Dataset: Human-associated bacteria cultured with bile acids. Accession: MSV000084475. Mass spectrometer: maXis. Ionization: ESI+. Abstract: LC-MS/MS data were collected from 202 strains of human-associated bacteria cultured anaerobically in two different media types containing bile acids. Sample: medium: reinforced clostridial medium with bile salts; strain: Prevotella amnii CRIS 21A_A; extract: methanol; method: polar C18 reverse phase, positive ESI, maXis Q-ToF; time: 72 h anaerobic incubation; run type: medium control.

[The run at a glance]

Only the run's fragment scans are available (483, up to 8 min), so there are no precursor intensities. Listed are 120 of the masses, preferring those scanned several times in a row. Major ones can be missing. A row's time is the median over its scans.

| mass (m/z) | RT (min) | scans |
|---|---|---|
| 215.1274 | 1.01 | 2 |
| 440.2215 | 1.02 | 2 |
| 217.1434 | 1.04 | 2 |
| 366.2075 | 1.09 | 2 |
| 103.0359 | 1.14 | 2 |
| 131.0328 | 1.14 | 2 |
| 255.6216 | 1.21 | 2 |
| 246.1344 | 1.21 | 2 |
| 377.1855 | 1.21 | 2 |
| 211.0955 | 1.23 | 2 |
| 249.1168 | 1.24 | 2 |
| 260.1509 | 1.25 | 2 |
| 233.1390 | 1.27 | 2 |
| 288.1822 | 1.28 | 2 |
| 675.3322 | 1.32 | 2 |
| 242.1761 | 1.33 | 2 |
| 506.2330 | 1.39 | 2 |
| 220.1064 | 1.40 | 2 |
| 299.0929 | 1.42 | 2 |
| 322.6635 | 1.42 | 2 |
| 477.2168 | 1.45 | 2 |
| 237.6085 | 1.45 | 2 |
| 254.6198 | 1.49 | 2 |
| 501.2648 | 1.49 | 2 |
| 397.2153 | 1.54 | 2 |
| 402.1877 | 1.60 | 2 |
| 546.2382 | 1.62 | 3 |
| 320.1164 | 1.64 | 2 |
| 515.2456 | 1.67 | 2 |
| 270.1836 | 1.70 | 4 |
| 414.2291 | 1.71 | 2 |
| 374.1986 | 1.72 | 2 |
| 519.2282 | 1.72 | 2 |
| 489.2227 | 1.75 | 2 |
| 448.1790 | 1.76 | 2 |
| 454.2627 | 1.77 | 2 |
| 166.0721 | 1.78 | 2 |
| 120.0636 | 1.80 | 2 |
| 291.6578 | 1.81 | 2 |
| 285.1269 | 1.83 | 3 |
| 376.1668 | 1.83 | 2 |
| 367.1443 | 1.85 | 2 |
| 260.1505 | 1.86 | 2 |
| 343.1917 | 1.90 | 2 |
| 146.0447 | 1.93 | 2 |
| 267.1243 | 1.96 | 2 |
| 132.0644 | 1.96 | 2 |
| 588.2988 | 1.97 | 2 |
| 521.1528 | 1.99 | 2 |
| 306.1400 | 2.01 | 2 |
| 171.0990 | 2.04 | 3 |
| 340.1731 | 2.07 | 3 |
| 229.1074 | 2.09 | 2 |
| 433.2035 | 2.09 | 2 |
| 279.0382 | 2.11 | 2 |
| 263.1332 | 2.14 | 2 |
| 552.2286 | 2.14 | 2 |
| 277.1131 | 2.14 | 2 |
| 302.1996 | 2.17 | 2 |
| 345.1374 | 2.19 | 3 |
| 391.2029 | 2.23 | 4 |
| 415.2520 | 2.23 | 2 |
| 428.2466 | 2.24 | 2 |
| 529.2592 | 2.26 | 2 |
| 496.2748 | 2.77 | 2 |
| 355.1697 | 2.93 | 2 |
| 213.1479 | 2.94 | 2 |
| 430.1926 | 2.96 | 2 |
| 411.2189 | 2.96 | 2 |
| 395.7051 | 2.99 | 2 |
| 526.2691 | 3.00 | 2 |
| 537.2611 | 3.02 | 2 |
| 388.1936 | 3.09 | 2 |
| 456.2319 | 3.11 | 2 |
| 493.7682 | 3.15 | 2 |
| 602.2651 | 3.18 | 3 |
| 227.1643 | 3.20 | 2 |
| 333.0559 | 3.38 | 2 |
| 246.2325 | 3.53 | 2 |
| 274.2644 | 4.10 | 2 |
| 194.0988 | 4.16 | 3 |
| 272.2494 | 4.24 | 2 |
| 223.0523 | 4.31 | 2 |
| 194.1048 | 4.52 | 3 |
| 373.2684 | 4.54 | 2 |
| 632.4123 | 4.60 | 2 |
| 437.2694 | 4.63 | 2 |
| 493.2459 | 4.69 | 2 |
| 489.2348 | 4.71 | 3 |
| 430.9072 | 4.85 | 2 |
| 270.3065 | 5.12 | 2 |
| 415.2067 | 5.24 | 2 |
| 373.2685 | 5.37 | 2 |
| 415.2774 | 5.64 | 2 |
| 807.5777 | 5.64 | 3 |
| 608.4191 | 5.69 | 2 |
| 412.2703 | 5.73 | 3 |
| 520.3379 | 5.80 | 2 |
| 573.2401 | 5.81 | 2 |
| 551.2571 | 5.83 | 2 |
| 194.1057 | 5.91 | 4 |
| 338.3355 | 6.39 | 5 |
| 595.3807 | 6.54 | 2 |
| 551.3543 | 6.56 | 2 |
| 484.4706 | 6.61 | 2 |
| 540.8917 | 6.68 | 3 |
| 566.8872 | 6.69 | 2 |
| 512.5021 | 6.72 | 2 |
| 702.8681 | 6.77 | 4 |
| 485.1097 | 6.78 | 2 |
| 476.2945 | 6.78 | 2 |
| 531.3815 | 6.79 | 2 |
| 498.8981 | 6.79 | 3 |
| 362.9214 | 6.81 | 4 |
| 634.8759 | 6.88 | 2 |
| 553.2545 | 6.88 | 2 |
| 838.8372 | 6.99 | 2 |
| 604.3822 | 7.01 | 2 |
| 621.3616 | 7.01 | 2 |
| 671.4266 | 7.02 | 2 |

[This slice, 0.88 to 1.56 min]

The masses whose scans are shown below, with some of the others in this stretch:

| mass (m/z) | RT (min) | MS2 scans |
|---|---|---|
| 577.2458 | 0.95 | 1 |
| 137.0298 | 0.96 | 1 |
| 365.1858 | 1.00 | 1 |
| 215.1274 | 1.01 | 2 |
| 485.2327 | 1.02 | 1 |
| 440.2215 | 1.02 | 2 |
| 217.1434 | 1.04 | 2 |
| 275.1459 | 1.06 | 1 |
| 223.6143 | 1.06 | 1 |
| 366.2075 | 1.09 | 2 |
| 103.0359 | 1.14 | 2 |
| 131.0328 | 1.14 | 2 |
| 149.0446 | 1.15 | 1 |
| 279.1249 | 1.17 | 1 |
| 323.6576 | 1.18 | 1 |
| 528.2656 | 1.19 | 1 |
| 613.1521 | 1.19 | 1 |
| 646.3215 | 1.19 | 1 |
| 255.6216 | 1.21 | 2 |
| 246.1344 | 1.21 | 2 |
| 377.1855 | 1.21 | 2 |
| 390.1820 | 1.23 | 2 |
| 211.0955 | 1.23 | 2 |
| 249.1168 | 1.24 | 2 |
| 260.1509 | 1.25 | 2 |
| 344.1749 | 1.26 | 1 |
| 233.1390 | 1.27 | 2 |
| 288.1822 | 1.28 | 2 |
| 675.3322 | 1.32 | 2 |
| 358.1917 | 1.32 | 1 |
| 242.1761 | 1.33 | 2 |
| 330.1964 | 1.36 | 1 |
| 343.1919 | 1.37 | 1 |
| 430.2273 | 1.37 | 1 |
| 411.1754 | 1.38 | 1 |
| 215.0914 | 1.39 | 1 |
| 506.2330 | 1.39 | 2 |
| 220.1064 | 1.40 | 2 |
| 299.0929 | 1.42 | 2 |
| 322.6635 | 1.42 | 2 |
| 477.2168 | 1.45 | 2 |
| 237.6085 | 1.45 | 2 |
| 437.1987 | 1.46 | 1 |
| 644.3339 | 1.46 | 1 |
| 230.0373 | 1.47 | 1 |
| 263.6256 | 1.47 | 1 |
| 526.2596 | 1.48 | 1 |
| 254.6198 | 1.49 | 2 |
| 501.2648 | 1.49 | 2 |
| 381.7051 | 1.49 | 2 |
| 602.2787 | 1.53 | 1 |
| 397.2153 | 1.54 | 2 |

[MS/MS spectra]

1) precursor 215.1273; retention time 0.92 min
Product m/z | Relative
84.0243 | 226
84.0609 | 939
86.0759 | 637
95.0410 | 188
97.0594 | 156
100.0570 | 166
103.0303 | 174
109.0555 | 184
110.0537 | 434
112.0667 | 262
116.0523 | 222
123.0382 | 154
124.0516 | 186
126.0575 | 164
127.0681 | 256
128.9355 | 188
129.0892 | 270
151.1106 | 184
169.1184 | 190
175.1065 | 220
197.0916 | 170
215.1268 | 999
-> Precursor loses CH2O2 + H2O to 151.1106. Formula: undetermined. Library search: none.

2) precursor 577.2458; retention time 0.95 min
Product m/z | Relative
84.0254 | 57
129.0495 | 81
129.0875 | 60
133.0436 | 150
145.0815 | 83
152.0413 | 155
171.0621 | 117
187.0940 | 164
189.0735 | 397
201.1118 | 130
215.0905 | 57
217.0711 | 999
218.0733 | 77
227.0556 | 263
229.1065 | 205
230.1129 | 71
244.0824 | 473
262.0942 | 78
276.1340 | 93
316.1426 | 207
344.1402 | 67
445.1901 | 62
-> Likely formula C22H36N6O12 ([M+H]+, ion C22H37N6O12+). This scan alone may not settle the call.
Peak assignments:
  344.1402: C9H22N5O9+
  276.1340: C14H18N3O3+
  262.0942: C11H12N5O3+
  230.1129: C9H16N3O4+
  229.1065: C11H17O5+
  215.0905: C10H15O5+
  201.1118: C10H17O4+

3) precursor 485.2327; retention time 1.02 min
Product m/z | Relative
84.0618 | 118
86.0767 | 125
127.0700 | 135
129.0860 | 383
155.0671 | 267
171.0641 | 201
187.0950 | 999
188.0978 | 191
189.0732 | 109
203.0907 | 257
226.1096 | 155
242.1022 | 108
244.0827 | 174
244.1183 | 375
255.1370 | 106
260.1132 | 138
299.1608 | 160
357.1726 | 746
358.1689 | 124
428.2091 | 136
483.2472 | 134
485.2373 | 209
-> Tentative composition C20H33N6O8+. This scan alone may not settle the call.
Peak assignments:
  485.2373: precursor
  357.1726: C10H25N6O8+
  299.1608: C14H23N2O5+
  226.1096: C12H12N5+
  203.0907: C9H15O5+
  171.0641: C6H9N3O3+•

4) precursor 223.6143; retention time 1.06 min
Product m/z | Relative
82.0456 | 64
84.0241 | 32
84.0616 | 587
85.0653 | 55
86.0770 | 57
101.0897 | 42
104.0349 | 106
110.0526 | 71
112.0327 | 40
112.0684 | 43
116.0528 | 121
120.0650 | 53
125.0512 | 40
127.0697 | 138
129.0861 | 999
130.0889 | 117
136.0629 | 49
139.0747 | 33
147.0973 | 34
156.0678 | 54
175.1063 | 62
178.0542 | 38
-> Formula: undetermined. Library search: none.

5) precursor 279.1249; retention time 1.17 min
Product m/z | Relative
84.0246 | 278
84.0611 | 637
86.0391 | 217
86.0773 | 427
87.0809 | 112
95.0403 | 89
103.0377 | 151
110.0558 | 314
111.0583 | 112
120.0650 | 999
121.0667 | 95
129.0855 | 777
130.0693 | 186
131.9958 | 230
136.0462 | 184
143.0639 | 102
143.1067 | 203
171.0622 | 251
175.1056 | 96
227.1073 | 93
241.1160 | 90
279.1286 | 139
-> Formula: undetermined. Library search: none.

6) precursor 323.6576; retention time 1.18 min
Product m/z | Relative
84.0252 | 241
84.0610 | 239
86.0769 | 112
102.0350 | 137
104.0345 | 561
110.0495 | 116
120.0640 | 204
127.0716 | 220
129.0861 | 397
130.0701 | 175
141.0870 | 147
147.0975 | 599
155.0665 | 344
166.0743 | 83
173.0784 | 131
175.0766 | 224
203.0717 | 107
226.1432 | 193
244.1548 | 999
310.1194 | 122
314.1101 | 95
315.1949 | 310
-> By mass alone: 104.0345 C3H6NO3+. Formula: undetermined. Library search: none.

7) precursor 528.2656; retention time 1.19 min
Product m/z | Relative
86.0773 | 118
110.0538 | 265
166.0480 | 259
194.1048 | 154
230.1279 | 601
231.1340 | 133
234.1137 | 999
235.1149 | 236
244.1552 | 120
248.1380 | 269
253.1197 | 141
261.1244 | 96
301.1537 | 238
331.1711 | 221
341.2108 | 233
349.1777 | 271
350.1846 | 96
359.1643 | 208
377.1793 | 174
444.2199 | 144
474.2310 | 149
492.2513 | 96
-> Likely formula C23H37N5O9 ([M+H]+, ion C23H38N5O9+). This scan alone may not settle the call.
Candidates for C23H37N5O9 [M+H]+, with the chance of each:
  CC(C)CC(NCC(=O)C(O)C(O)C(O)CO)C(=O)NC(Cc1cnc[nH]1)C(=O)N1CCCC1C(=O)O (in silico) (0.12)
  not listed (0.88)
Peak assignments:
  474.2310: C20H34N4O9+•
  444.2199: C19H32N4O8+•
  350.1846: C21H24N3O2+
  331.1711: C11H27N2O9+
  301.1537: C17H21N2O3+
  261.1244: C14H17N2O3+
  253.1197: C12H17N2O4+
  248.1380: C13H18N3O2+
  234.1137: C13H16NO3+
  230.1279: C13H16N3O+

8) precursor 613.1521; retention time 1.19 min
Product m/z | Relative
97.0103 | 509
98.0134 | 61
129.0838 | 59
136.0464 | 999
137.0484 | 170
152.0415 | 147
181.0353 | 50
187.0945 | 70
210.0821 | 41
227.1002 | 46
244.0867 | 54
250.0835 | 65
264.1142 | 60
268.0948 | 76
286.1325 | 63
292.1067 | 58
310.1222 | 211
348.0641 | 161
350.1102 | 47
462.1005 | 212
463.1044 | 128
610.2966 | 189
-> Tentative composition C20H26N10O11P+. This scan alone may not settle the call.
Candidates for C20H25N10O11P [M+H]+, with the chance of each:
  Nc1nc2c(ncn2C2OC(COP(=O)(O)OC3C(CO)OC(n4cnc5c(N)ncnc54)C3O)C(O)C2O)c(=O)[nH]1 (0.13)
  Nc1nc2c(ncn2C2OC(CO)C(O)C2OP(=O)(O)OCC2OC(n3cnc4c(N)ncnc43)C(O)C2O)c(=O)[nH]1 (0.09)
  Nc1nc2c(ncn2C2OC(CO)C(OP(=O)(O)OCC3OC(n4cnc5c(N)ncnc54)C(O)C3O)C2O)c(=O)[nH]1 (0.05)
  COC1OC(n2cnc3c(=O)[nH]c(N)nc32)C(O)C1OP(=O)(O)OCC1OC(n2cnc3c(N)ncnc32)C(O)C1O (0.03)
  not listed (0.70)

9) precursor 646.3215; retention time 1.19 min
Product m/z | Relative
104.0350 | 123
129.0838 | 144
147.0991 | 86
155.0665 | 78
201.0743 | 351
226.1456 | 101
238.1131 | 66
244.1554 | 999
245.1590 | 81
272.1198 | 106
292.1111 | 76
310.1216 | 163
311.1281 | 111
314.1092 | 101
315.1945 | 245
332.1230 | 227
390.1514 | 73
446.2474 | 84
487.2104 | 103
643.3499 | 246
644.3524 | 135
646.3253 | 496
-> [M+H]+ of C27H47N7O9S; a weak lead is CSCCC(NC(=O)C(C)NC(=O)C(N)CCC(=O)O)C(=O)NC(C)C(=O)N1CCCC1C(=O)NC(CCCCN)C(=O)O or something close to it. This scan alone may not settle the call.
Peak assignments:
  646.3253: precursor
  487.2104: C22H35N2O8S+
  390.1514: C15H24N3O9+
  314.1092: C11H16N5O6+
  155.0665: C3H11N2O5+
  104.0350: C3H6NO3+

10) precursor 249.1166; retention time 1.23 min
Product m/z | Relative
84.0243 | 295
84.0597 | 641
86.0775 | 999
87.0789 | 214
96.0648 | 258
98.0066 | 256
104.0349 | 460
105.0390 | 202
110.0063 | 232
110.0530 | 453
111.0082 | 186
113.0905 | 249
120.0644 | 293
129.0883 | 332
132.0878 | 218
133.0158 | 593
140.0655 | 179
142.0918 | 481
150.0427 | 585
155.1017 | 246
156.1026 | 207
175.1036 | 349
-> Formula: undetermined. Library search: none.

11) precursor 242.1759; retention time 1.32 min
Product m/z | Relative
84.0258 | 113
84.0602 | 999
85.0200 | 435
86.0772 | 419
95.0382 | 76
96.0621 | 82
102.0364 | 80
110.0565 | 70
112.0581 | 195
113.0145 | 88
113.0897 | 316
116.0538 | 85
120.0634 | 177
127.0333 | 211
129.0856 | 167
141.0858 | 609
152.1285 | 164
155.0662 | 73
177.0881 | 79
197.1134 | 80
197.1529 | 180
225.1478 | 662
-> Tentative composition C13H24NO3+. Some main peaks are unassigned, so the spectrum may be mixed.

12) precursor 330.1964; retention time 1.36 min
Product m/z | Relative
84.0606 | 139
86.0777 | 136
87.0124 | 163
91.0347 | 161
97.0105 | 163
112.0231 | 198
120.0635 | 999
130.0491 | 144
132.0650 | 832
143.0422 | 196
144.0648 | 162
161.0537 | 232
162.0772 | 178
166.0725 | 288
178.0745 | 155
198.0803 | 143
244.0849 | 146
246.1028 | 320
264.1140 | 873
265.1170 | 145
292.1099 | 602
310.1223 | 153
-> By mass alone: 130.0491 C5H8NO3+. Formula: undetermined. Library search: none.

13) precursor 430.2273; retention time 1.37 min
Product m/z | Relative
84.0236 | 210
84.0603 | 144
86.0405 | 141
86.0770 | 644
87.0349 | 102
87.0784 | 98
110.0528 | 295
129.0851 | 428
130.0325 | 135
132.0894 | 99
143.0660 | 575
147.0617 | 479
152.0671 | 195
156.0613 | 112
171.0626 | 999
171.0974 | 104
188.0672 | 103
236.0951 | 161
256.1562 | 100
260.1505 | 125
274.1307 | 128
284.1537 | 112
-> Tentative composition C18H32N5O7+. This scan alone may not settle the call.

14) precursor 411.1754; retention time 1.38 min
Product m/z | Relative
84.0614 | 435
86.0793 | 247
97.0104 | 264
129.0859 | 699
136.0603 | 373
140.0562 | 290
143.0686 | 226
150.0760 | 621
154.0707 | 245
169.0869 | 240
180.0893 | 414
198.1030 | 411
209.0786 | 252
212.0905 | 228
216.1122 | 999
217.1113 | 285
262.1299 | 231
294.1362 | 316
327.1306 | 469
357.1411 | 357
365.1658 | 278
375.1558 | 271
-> Precursor loses 2 H2O to 375.1558. By mass alone: 169.0869 C9H13O3+. Formula: undetermined. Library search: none.

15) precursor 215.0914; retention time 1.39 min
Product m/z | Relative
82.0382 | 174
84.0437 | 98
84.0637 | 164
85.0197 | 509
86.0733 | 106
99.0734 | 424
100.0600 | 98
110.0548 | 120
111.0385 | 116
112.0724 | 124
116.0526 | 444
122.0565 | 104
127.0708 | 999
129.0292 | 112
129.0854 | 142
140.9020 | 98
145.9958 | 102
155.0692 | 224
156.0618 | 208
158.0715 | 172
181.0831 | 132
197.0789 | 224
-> Precursor loses C2H4O2 to 155.0692. By mass alone: 84.0437 C4H6NO+. Formula: undetermined. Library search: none.

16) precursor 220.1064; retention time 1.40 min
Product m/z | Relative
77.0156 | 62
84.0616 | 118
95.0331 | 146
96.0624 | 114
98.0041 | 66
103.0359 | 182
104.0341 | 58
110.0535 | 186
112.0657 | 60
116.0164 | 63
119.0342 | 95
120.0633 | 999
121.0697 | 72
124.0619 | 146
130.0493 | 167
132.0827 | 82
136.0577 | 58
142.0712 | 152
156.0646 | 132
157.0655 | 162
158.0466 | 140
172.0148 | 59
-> Formula: undetermined. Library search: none.

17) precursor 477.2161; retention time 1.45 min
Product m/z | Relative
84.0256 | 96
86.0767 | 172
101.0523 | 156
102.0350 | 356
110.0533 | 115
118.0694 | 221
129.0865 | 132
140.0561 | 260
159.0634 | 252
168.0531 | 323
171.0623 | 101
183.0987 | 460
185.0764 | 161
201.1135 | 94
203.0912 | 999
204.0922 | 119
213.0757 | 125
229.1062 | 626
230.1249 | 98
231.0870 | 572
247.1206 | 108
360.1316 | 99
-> Tentative composition C19H33N4O10+. This scan alone may not settle the call.
Peak assignments:
  247.1206: C14H17NO3+•
  229.1062: C11H17O5+
  213.0757: C10H13O5+
  203.0912: C9H15O5+
  201.1135: C11H13N4+
  185.0764: C4H13N2O6+
  168.0531: C7H8N2O3+•
  140.0561: C3H10NO5+

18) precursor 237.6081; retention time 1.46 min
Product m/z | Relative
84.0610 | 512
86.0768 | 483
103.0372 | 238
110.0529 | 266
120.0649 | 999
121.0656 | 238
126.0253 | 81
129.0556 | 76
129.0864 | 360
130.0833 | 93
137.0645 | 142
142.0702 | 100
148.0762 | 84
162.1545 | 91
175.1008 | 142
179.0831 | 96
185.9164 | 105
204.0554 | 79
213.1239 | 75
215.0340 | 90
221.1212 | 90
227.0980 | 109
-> Formula: undetermined. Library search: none.

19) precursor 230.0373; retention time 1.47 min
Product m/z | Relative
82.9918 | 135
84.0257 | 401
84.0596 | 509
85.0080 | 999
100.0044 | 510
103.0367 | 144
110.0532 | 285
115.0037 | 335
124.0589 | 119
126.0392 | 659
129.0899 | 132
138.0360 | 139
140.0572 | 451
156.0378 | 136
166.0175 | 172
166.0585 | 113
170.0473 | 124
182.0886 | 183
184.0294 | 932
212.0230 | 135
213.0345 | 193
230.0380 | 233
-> Precursor loses C2H2O3 to 156.0378. Formula: undetermined. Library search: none.

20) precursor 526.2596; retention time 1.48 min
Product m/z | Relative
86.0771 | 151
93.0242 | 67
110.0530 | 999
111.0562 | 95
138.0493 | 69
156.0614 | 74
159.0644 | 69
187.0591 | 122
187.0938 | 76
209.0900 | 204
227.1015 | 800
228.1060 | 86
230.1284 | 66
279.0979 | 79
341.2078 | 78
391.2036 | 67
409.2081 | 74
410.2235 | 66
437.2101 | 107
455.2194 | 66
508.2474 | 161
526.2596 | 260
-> Tentative composition C22H36N7O8+. This scan alone may not settle the call.

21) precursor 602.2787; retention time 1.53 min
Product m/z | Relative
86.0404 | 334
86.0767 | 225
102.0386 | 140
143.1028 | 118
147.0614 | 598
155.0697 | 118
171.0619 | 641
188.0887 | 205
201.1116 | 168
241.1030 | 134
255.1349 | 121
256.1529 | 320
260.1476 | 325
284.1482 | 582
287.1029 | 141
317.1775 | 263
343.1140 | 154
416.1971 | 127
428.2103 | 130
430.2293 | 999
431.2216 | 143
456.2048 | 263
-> Likely formula C24H39N7O11 ([M+H]+, ion C24H40N7O11+). Likely class: Carboxylic acids and derivatives. This scan alone may not settle the call.
Peak assignments:
  456.2048: C14H30N7O10+
  416.1971: C13H30N5O10+
  343.1140: C14H19N2O8+
  201.1116: C10H17O4+
  155.0697: C8H11O3+

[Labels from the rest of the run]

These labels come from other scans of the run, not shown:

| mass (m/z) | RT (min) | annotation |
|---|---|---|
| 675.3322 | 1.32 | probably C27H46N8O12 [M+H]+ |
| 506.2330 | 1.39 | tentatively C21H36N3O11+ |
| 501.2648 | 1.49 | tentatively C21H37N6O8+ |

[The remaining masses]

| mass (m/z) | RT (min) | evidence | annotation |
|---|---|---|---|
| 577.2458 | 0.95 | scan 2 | probably C22H36N6O12 [M+H]+ |
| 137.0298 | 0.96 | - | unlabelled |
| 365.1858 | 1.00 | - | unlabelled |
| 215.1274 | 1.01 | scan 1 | unlabelled |
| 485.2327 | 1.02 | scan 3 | tentatively C20H33N6O8+ |
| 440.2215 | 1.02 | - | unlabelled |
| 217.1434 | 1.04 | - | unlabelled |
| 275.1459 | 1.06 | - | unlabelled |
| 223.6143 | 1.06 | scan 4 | unlabelled |
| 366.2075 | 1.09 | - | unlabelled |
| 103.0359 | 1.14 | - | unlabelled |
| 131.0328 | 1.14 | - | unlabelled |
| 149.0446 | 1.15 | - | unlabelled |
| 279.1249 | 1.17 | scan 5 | unlabelled |
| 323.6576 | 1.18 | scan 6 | unlabelled |
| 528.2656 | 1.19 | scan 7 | probably C23H37N5O9 [M+H]+ |
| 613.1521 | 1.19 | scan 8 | tentatively C20H26N10O11P+ |
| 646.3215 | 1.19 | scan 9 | tentatively CSCCC(NC(=O)C(C)NC(=O)C(N)CCC(=O)O)C(=O)NC(C)C(=O)N1CCCC1C(=O)NC(CCCCN)C(=O)O or an isomer, C27H47N7O9S [M+H]+ |
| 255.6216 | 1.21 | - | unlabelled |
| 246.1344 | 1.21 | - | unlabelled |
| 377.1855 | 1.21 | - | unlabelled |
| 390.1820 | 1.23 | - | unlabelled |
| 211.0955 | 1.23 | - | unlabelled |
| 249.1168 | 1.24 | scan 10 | unlabelled |
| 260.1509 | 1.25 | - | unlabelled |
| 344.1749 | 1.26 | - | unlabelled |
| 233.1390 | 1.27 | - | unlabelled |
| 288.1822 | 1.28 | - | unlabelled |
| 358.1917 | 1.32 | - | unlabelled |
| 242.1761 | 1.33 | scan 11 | tentatively C13H24NO3+ (the spectrum may be mixed) |
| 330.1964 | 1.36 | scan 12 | unlabelled |
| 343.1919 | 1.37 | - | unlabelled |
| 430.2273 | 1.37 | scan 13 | tentatively C18H32N5O7+ |
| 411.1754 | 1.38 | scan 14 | unlabelled |
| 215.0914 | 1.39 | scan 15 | unlabelled |
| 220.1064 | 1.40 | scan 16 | unlabelled |
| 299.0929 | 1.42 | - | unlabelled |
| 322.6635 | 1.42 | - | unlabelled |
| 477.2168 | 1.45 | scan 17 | tentatively C19H33N4O10+ |
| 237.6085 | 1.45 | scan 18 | unlabelled |
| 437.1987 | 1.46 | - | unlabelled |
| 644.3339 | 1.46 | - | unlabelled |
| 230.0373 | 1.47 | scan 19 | unlabelled |
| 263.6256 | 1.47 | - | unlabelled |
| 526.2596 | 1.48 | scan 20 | tentatively C22H36N7O8+ |
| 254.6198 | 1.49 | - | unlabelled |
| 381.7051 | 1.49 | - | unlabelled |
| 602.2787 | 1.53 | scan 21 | probably C24H39N7O11 [M+H]+ |
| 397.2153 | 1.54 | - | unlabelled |